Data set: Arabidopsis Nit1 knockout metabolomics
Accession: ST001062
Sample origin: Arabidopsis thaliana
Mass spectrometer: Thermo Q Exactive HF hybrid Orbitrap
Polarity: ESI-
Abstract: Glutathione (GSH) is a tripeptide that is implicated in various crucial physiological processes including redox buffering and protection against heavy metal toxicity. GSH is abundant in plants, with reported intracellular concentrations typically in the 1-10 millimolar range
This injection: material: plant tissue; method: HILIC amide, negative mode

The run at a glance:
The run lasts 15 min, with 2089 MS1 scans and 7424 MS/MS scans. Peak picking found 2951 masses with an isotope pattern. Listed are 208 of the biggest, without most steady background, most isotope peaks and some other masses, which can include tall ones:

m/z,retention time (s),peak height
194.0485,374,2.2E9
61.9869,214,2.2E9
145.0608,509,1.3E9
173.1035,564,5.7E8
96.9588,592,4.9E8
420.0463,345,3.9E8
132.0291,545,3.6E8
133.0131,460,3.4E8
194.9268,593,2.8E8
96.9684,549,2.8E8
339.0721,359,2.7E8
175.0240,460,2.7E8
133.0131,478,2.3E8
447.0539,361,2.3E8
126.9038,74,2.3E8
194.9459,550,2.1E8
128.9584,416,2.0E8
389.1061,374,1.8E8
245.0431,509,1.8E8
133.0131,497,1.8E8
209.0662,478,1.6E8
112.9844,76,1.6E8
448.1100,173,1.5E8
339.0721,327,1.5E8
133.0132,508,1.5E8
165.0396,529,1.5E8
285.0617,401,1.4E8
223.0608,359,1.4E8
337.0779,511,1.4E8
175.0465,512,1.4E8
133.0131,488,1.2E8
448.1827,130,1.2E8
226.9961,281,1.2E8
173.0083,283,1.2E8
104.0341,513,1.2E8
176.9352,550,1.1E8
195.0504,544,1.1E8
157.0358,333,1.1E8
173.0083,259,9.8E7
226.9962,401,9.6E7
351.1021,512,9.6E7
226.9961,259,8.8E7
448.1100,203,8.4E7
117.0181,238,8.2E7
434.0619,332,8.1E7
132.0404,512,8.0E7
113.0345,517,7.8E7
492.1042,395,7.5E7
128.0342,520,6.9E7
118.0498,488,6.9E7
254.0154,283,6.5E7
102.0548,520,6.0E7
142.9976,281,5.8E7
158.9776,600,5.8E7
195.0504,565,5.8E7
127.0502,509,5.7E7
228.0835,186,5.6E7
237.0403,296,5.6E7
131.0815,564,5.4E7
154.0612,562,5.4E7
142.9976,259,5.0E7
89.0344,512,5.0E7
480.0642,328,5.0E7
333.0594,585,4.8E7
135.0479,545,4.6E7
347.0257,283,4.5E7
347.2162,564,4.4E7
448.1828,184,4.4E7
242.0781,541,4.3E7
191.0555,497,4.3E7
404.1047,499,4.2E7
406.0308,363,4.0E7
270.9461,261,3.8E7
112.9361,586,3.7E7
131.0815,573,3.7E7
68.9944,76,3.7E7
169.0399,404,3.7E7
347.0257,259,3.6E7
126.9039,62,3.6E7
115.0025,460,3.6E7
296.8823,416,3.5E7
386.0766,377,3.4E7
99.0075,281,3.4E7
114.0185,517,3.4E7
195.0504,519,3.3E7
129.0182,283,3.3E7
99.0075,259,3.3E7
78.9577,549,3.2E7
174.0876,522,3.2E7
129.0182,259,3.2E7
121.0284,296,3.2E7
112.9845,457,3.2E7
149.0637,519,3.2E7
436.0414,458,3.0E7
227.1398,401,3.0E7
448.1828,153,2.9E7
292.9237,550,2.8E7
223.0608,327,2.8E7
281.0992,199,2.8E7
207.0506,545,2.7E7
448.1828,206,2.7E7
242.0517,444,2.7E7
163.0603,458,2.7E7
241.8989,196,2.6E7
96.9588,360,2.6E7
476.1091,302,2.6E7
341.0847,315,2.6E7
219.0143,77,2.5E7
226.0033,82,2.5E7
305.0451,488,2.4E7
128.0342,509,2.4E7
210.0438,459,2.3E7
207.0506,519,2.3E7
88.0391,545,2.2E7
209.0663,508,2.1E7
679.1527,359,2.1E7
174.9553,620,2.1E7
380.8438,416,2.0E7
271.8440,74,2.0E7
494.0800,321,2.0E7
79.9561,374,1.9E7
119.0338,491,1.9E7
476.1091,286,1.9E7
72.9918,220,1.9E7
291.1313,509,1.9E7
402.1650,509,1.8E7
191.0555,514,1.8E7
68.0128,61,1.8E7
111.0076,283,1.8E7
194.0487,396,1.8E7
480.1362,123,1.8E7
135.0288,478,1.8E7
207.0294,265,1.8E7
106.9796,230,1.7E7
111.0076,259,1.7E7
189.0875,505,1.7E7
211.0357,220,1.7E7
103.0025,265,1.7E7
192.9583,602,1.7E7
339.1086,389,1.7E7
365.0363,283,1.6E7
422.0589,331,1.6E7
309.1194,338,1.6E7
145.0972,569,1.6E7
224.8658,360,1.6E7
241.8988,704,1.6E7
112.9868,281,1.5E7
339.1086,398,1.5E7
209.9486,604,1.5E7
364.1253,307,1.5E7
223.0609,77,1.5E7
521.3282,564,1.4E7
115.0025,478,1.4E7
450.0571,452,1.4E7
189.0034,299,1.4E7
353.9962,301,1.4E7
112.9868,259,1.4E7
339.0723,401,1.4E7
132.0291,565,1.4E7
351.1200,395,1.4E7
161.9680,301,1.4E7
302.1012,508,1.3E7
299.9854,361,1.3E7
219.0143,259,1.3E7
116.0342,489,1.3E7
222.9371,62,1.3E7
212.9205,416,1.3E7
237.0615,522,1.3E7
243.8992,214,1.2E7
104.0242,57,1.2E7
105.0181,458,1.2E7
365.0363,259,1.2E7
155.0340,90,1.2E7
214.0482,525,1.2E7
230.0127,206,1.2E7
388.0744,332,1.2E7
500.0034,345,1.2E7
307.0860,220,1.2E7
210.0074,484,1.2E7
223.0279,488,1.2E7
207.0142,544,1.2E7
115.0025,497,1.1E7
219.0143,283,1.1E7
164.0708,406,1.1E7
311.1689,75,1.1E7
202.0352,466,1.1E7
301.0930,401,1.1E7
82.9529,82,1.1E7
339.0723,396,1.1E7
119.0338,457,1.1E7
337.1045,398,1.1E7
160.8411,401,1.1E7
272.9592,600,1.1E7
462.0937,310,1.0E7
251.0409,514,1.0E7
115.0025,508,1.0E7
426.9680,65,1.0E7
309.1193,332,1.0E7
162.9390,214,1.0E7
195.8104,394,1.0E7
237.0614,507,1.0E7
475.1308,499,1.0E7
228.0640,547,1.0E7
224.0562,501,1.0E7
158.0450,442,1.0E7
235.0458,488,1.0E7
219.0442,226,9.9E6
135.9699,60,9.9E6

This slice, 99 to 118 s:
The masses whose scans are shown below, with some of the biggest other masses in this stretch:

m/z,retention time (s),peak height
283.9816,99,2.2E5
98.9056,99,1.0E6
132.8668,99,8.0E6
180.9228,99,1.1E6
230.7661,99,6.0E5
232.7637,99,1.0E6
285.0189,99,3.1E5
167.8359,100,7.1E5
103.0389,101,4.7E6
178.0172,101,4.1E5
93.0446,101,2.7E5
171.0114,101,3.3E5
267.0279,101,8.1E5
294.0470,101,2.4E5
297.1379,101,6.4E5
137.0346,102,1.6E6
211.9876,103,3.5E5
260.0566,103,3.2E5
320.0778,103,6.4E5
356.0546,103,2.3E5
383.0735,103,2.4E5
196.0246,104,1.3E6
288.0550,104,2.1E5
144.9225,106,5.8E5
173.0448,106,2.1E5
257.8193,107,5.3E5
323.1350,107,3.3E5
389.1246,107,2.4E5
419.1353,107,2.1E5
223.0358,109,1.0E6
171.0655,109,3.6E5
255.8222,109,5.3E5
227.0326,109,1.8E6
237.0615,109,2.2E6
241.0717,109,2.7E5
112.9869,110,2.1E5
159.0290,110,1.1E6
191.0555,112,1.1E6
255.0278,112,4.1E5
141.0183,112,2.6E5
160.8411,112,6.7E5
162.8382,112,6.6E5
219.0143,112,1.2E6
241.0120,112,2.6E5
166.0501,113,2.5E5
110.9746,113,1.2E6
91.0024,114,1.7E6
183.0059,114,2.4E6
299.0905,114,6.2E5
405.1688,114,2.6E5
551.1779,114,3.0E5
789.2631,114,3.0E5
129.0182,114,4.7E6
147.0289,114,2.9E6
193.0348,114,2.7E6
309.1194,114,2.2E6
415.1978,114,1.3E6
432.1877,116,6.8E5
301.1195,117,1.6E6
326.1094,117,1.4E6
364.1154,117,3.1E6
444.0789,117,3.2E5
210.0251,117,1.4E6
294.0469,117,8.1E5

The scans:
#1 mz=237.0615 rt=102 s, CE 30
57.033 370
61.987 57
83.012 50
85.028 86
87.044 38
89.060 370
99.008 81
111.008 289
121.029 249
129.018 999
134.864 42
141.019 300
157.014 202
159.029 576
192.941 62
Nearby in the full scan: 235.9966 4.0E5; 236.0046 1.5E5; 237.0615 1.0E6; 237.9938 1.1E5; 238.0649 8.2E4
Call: The ion is C8H13O8-.
Annotated peaks: 57.033 = C3H5O-; 83.012 = C4H3O2-; 85.028 = C4H5O2-; 89.060 = C4H9O2-; 99.008 = C4H3O3-; 111.008 = C5H3O3-; 121.029 = C7H5O2-; 129.018 = C5H5O4-; 141.019 = C6H5O4-; 157.014 = C6H5O5-; 159.029 = C6H7O5-

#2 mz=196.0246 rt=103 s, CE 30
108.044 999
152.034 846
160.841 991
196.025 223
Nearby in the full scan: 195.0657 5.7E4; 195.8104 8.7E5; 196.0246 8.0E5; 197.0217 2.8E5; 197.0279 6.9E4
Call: C8H6NO5-; most likely C8H7NO5 as [M-H]-. No structure assigned.
Chance of each structure for C8H7NO5 [M-H]-: Ichiba acid, Cc1ncc(C(=O)O)c(C(=O)O)c1O (0.38); 2-amino-5-hydroxybenzene-1,3-dicarboxylic acid, Nc1c(C(=O)O)cc(O)cc1C(=O)O (0.13); 5-amino-2-hydroxybenzene-1,3-dicarboxylic acid, Nc1cc(C(=O)O)c(O)c(C(=O)O)c1 (0.05); 2-amino-5-hydroxyterephthalic acid, Nc1cc(C(=O)O)c(O)cc1C(=O)O (0.03); other (0.41)
Annotated peaks: 108.044 = C6H6NO-; 152.034 = C7H6NO3-; 196.025 = precursor

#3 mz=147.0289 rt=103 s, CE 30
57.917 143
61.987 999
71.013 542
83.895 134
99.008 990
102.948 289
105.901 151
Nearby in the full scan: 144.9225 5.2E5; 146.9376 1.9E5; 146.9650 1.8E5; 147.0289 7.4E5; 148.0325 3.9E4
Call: Ion formula probably C5H7O5-. Some main peaks are unassigned, so the spectrum may be mixed.

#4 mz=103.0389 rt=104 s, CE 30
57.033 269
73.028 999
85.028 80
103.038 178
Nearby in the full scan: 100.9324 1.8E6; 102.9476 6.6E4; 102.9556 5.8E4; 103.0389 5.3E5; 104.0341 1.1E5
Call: Ion formula probably C4H7O3-.
Annotated peaks: 57.033 = C3H5O-; 73.028 = C3H5O2-; 85.028 = C4H5O2-; 103.038 = precursor

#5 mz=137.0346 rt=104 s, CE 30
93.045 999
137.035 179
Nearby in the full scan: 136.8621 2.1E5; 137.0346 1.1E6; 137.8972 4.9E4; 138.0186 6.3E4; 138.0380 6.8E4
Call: C6H5N2O2-; most likely C6H6N2O2 as [M-H]-. No structure assigned. A better scan would help confirm this.
Chance of each structure for C6H6N2O2 [M-H]-: 6-aminonicotinic acid, Nc1ccc(C(=O)O)cn1 (0.10); 2-aminonicotinic acid, Nc1ncccc1C(=O)O (0.04); 5-methylidene-4H-pyridazine-6-carboxylic acid, C=C1CC=NN=C1C(=O)O (0.03); Urocanic acid, O=C(O)C=Cc1cnc[nH]1 (0.03); 4-aminonicotinic acid, Nc1ccncc1C(=O)O (0.03); other (0.77)
Annotated peaks: 93.045 = C5H5N2-; 137.035 = precursor

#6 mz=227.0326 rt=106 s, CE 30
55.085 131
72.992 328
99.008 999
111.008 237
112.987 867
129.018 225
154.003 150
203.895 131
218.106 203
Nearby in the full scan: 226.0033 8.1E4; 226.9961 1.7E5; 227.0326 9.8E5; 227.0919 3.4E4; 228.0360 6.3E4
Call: C7H12ClO6-; most likely C7H12O6 as [M+Cl]-. No structure assigned. This ion alone may not settle the call.
Annotated peaks: 72.992 = C2HO3-; 99.008 = C4H3O3-; 111.008 = C5H3O3-; 112.987 = C4HO4-; 129.018 = C5H5O4-

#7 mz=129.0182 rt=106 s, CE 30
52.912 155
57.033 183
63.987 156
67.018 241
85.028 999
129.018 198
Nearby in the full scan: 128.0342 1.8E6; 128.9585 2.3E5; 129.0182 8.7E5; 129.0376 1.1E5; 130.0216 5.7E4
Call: The ion is C5H5O4-. A better scan would help confirm this.
Annotated peaks: 57.033 = C3H5O-; 67.018 = C4H3O-; 85.028 = C4H5O2-; 129.018 = precursor

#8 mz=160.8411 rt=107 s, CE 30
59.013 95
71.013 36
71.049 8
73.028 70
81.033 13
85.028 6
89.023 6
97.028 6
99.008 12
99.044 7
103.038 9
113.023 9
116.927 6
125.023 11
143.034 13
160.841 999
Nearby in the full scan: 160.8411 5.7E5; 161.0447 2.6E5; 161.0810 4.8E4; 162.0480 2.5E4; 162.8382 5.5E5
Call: Unassigned.

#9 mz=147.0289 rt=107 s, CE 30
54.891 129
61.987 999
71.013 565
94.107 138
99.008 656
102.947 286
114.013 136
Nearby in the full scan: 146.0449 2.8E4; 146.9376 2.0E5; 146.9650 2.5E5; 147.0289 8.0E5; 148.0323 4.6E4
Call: Ion formula probably C5H7O5-. Some main peaks are unassigned, so the spectrum may be mixed.

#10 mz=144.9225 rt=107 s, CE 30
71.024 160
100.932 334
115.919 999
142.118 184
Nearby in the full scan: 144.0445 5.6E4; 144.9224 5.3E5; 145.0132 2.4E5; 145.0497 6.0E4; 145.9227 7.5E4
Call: Reads as inorganic or metal-containing ion.

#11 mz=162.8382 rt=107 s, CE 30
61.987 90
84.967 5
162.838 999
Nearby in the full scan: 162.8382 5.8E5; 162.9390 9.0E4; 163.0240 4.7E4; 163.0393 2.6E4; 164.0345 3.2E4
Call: Reads as inorganic or metal-containing ion. A better scan would help confirm this.

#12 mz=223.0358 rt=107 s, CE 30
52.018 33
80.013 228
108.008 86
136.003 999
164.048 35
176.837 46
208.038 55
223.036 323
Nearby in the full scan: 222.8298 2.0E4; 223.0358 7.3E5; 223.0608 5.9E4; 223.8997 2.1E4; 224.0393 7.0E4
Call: Ion formula probably C9H7N2O5-.
Annotated peaks: 80.013 = C4H2NO-; 223.036 = precursor

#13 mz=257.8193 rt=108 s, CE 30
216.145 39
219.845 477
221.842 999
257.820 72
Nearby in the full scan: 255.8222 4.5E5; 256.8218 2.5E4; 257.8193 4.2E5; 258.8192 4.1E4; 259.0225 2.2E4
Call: Reads as inorganic or metal-containing ion. A better scan would help confirm this.

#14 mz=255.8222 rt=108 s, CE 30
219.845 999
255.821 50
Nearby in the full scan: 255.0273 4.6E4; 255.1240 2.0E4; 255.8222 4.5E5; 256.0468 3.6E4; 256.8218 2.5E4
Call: Reads as inorganic or metal-containing ion.

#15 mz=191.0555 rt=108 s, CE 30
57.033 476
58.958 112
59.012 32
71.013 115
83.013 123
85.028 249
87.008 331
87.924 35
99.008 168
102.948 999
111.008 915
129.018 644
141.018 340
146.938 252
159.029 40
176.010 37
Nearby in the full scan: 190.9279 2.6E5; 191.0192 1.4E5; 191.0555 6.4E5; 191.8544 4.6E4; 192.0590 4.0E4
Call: The ion is C7H11O6-.
Annotated peaks: 57.033 = C3H5O-; 71.013 = C3H3O2-; 83.013 = C4H3O2-; 85.028 = C4H5O2-; 87.008 = C3H3O3-; 99.008 = C4H3O3-; 111.008 = C5H3O3-; 129.018 = C5H5O4-; 141.018 = C6H5O4-

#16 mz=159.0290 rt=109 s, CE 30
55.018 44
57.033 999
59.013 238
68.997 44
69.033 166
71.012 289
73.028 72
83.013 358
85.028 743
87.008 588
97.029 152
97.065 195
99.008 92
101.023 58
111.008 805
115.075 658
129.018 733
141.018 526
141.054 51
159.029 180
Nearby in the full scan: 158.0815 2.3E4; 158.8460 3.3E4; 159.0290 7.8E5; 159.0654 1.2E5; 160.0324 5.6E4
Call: Ion formula probably C6H7O5-.
Annotated peaks: 55.018 = C3H3O-; 57.033 = C3H5O-; 59.013 = C2H3O2-; 68.997 = C3HO2-; 69.033 = C4H5O-; 71.012 = C3H3O2-; 73.028 = C3H5O2-; 83.013 = C4H3O2-; 85.028 = C4H5O2-; 87.008 = C3H3O3-; 97.029 = C5H5O2-; 99.008 = C4H3O3-; 101.023 = C4H5O3-; 111.008 = C5H3O3-; 129.018 = C5H5O4-; 141.018 = C6H5O4-; 159.029 = precursor

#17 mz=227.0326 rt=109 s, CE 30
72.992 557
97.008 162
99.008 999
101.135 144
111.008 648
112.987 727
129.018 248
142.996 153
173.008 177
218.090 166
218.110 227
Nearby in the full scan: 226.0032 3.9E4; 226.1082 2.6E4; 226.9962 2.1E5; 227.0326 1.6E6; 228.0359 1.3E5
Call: C7H12ClO6-; most likely C7H12O6 as [M+Cl]-. No structure assigned. This ion alone may not settle the call.
Annotated peaks: 72.992 = C2HO3-; 99.008 = C4H3O3-; 111.008 = C5H3O3-; 112.987 = C4HO4-; 129.018 = C5H5O4-

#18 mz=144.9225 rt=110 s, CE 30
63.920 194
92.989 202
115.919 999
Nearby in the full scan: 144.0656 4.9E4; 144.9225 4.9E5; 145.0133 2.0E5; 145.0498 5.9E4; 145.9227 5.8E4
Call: Reads as inorganic or metal-containing ion. A better scan would help confirm this.

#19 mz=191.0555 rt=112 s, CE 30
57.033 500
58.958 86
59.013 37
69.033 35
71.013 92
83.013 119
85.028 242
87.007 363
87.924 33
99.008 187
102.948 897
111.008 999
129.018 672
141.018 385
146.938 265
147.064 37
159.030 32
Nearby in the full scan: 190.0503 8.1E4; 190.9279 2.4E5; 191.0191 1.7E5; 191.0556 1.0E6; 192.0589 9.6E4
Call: The ion is C7H11O6-.
Annotated peaks: 57.033 = C3H5O-; 71.013 = C3H3O2-; 83.013 = C4H3O2-; 85.028 = C4H5O2-; 87.007 = C3H3O3-; 99.008 = C4H3O3-; 111.008 = C5H3O3-; 129.018 = C5H5O4-; 141.018 = C6H5O4-

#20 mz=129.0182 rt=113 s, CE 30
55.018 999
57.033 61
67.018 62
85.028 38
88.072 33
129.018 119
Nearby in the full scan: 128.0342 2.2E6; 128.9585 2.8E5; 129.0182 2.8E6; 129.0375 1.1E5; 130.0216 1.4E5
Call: The ion is C5H5O4-.
Annotated peaks: 55.018 = C3H3O-; 57.033 = C3H5O-; 67.018 = C4H3O-; 129.018 = precursor

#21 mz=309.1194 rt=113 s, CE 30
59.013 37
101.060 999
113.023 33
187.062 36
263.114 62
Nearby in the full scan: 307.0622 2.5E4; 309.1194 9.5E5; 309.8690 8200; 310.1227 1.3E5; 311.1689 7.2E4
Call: The ion is C12H21O9-.
Annotated peaks: 101.060 = C5H9O2-

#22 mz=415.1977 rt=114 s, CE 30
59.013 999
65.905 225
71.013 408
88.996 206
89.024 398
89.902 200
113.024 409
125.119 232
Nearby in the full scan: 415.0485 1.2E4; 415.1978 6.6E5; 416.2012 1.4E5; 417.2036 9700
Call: The ion is C20H31O9-.
Annotated peaks: 59.013 = C2H3O2-; 71.013 = C3H3O2-; 89.024 = C3H5O3-; 113.024 = C5H5O3-

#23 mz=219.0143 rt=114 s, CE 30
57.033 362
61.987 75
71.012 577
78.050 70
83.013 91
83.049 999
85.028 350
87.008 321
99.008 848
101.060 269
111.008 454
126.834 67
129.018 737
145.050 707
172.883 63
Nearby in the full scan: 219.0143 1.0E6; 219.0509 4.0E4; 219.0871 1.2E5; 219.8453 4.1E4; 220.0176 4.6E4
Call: Ion formula probably C7H7O8-.
Annotated peaks: 57.033 = C3H5O-; 71.012 = C3H3O2-; 83.013 = C4H3O2-; 85.028 = C4H5O2-; 87.008 = C3H3O3-; 99.008 = C4H3O3-; 111.008 = C5H3O3-; 129.018 = C5H5O4-

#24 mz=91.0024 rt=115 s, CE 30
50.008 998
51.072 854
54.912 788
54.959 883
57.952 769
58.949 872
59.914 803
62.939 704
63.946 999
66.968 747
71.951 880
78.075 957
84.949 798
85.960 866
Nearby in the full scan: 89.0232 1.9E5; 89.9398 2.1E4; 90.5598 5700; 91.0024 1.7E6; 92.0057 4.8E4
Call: Reads as inorganic or metal-containing ion.

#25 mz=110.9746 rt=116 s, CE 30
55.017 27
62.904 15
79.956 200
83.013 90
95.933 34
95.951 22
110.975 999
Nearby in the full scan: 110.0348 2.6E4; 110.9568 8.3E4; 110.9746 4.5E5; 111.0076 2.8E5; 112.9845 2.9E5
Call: [M-H]- of CH4O4S, probably Methyl bisulfate, COS(=O)(=O)O. Class: Organic sulfuric acids and derivatives.
Chance of each structure for CH4O4S [M-H]-: Methyl bisulfate, COS(=O)(=O)O (0.77); other (0.23)

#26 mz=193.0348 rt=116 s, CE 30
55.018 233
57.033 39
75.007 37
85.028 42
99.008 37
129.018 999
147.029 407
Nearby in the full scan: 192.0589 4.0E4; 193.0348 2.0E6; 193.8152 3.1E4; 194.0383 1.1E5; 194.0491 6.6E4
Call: The ion is C6H9O7-.
Annotated peaks: 55.018 = C3H3O-; 85.028 = C4H5O2-; 129.018 = C5H5O4-; 147.029 = C5H7O5-

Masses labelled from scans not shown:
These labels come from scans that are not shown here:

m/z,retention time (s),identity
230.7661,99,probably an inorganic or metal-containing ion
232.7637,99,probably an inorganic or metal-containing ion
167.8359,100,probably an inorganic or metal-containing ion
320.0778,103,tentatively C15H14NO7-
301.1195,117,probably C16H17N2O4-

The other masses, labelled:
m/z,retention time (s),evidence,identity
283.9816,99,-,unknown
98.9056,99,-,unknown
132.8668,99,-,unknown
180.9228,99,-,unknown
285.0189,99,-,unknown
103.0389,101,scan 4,tentatively C4H7O3-
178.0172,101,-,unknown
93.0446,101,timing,probably an in-source fragment of the molecule that gives 137.0346 (C6H6N2O2)
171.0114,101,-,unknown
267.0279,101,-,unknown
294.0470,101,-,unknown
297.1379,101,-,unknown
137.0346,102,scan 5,probably C6H6N2O2 [M-H]-
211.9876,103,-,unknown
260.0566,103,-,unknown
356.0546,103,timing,probably [M+Cl]- of the molecule that gives 320.0778 (tentatively C15H15NO7)
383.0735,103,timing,probably [M+NO3]- of the molecule that gives 320.0778 (tentatively C15H15NO7)
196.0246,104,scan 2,probably C8H7NO5 [M-H]-
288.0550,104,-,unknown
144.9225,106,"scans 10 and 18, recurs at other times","probably an inorganic or metal-containing ion (perhaps background, or a peak's tail)"
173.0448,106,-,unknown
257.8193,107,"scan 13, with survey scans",probably an isotope peak of 255.8222
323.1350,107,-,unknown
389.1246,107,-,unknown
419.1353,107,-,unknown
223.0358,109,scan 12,tentatively C9H7N2O5-
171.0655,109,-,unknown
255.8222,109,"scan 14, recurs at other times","probably an inorganic or metal-containing ion (perhaps background, or a peak's tail)"
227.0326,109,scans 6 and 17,probably C7H12O6 [M+Cl]-
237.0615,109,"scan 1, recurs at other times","C8H13O8- (perhaps background, or a peak's tail)"
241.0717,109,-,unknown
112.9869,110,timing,probably an in-source fragment of the molecule that gives 227.0326 (C7H12O6)
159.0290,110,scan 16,tentatively C6H7O5-
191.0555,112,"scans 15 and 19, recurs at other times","C7H11O6- (perhaps background, or a peak's tail)"
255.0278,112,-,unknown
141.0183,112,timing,probably an in-source fragment of the molecule that gives 159.0290 (tentatively C6H7O5-)
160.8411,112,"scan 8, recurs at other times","unknown (perhaps background, or a peak's tail)"
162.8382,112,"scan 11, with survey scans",probably an isotope peak of 160.8411
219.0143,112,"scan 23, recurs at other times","tentatively C7H7O8- (perhaps background, or a peak's tail)"
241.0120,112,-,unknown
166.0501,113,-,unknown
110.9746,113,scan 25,"likely Methyl bisulfate, CH4O4S [M-H]-"
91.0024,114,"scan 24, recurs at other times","probably an inorganic or metal-containing ion (perhaps background, or a peak's tail)"
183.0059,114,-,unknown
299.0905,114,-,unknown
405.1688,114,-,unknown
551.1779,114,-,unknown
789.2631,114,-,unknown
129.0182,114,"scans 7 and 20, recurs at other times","probably C5H5O4- (perhaps background, or a peak's tail)"
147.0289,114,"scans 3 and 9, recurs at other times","tentatively C5H7O5- (the spectrum may be mixed) (perhaps background, or a peak's tail)"
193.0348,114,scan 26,C6H9O7-
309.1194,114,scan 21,C12H21O9-
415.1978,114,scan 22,C20H31O9-
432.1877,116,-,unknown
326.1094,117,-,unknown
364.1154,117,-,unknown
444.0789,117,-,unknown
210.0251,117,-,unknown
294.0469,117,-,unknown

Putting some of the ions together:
- At 102 s, 2 masses probably come from one molecule, C6H6N2O2: 137.0346 [M-H]- and 93.0446 fragment.
- At 103 s, 3 masses probably come from one molecule, C15H15NO7: 320.0778 [M-H]-, 356.0546 [M+Cl]- and 383.0735 [M+NO3]-.
- At 109 s, 2 masses probably come from one molecule, C7H12O6: 227.0326 [M+Cl]- and 112.9869 fragment.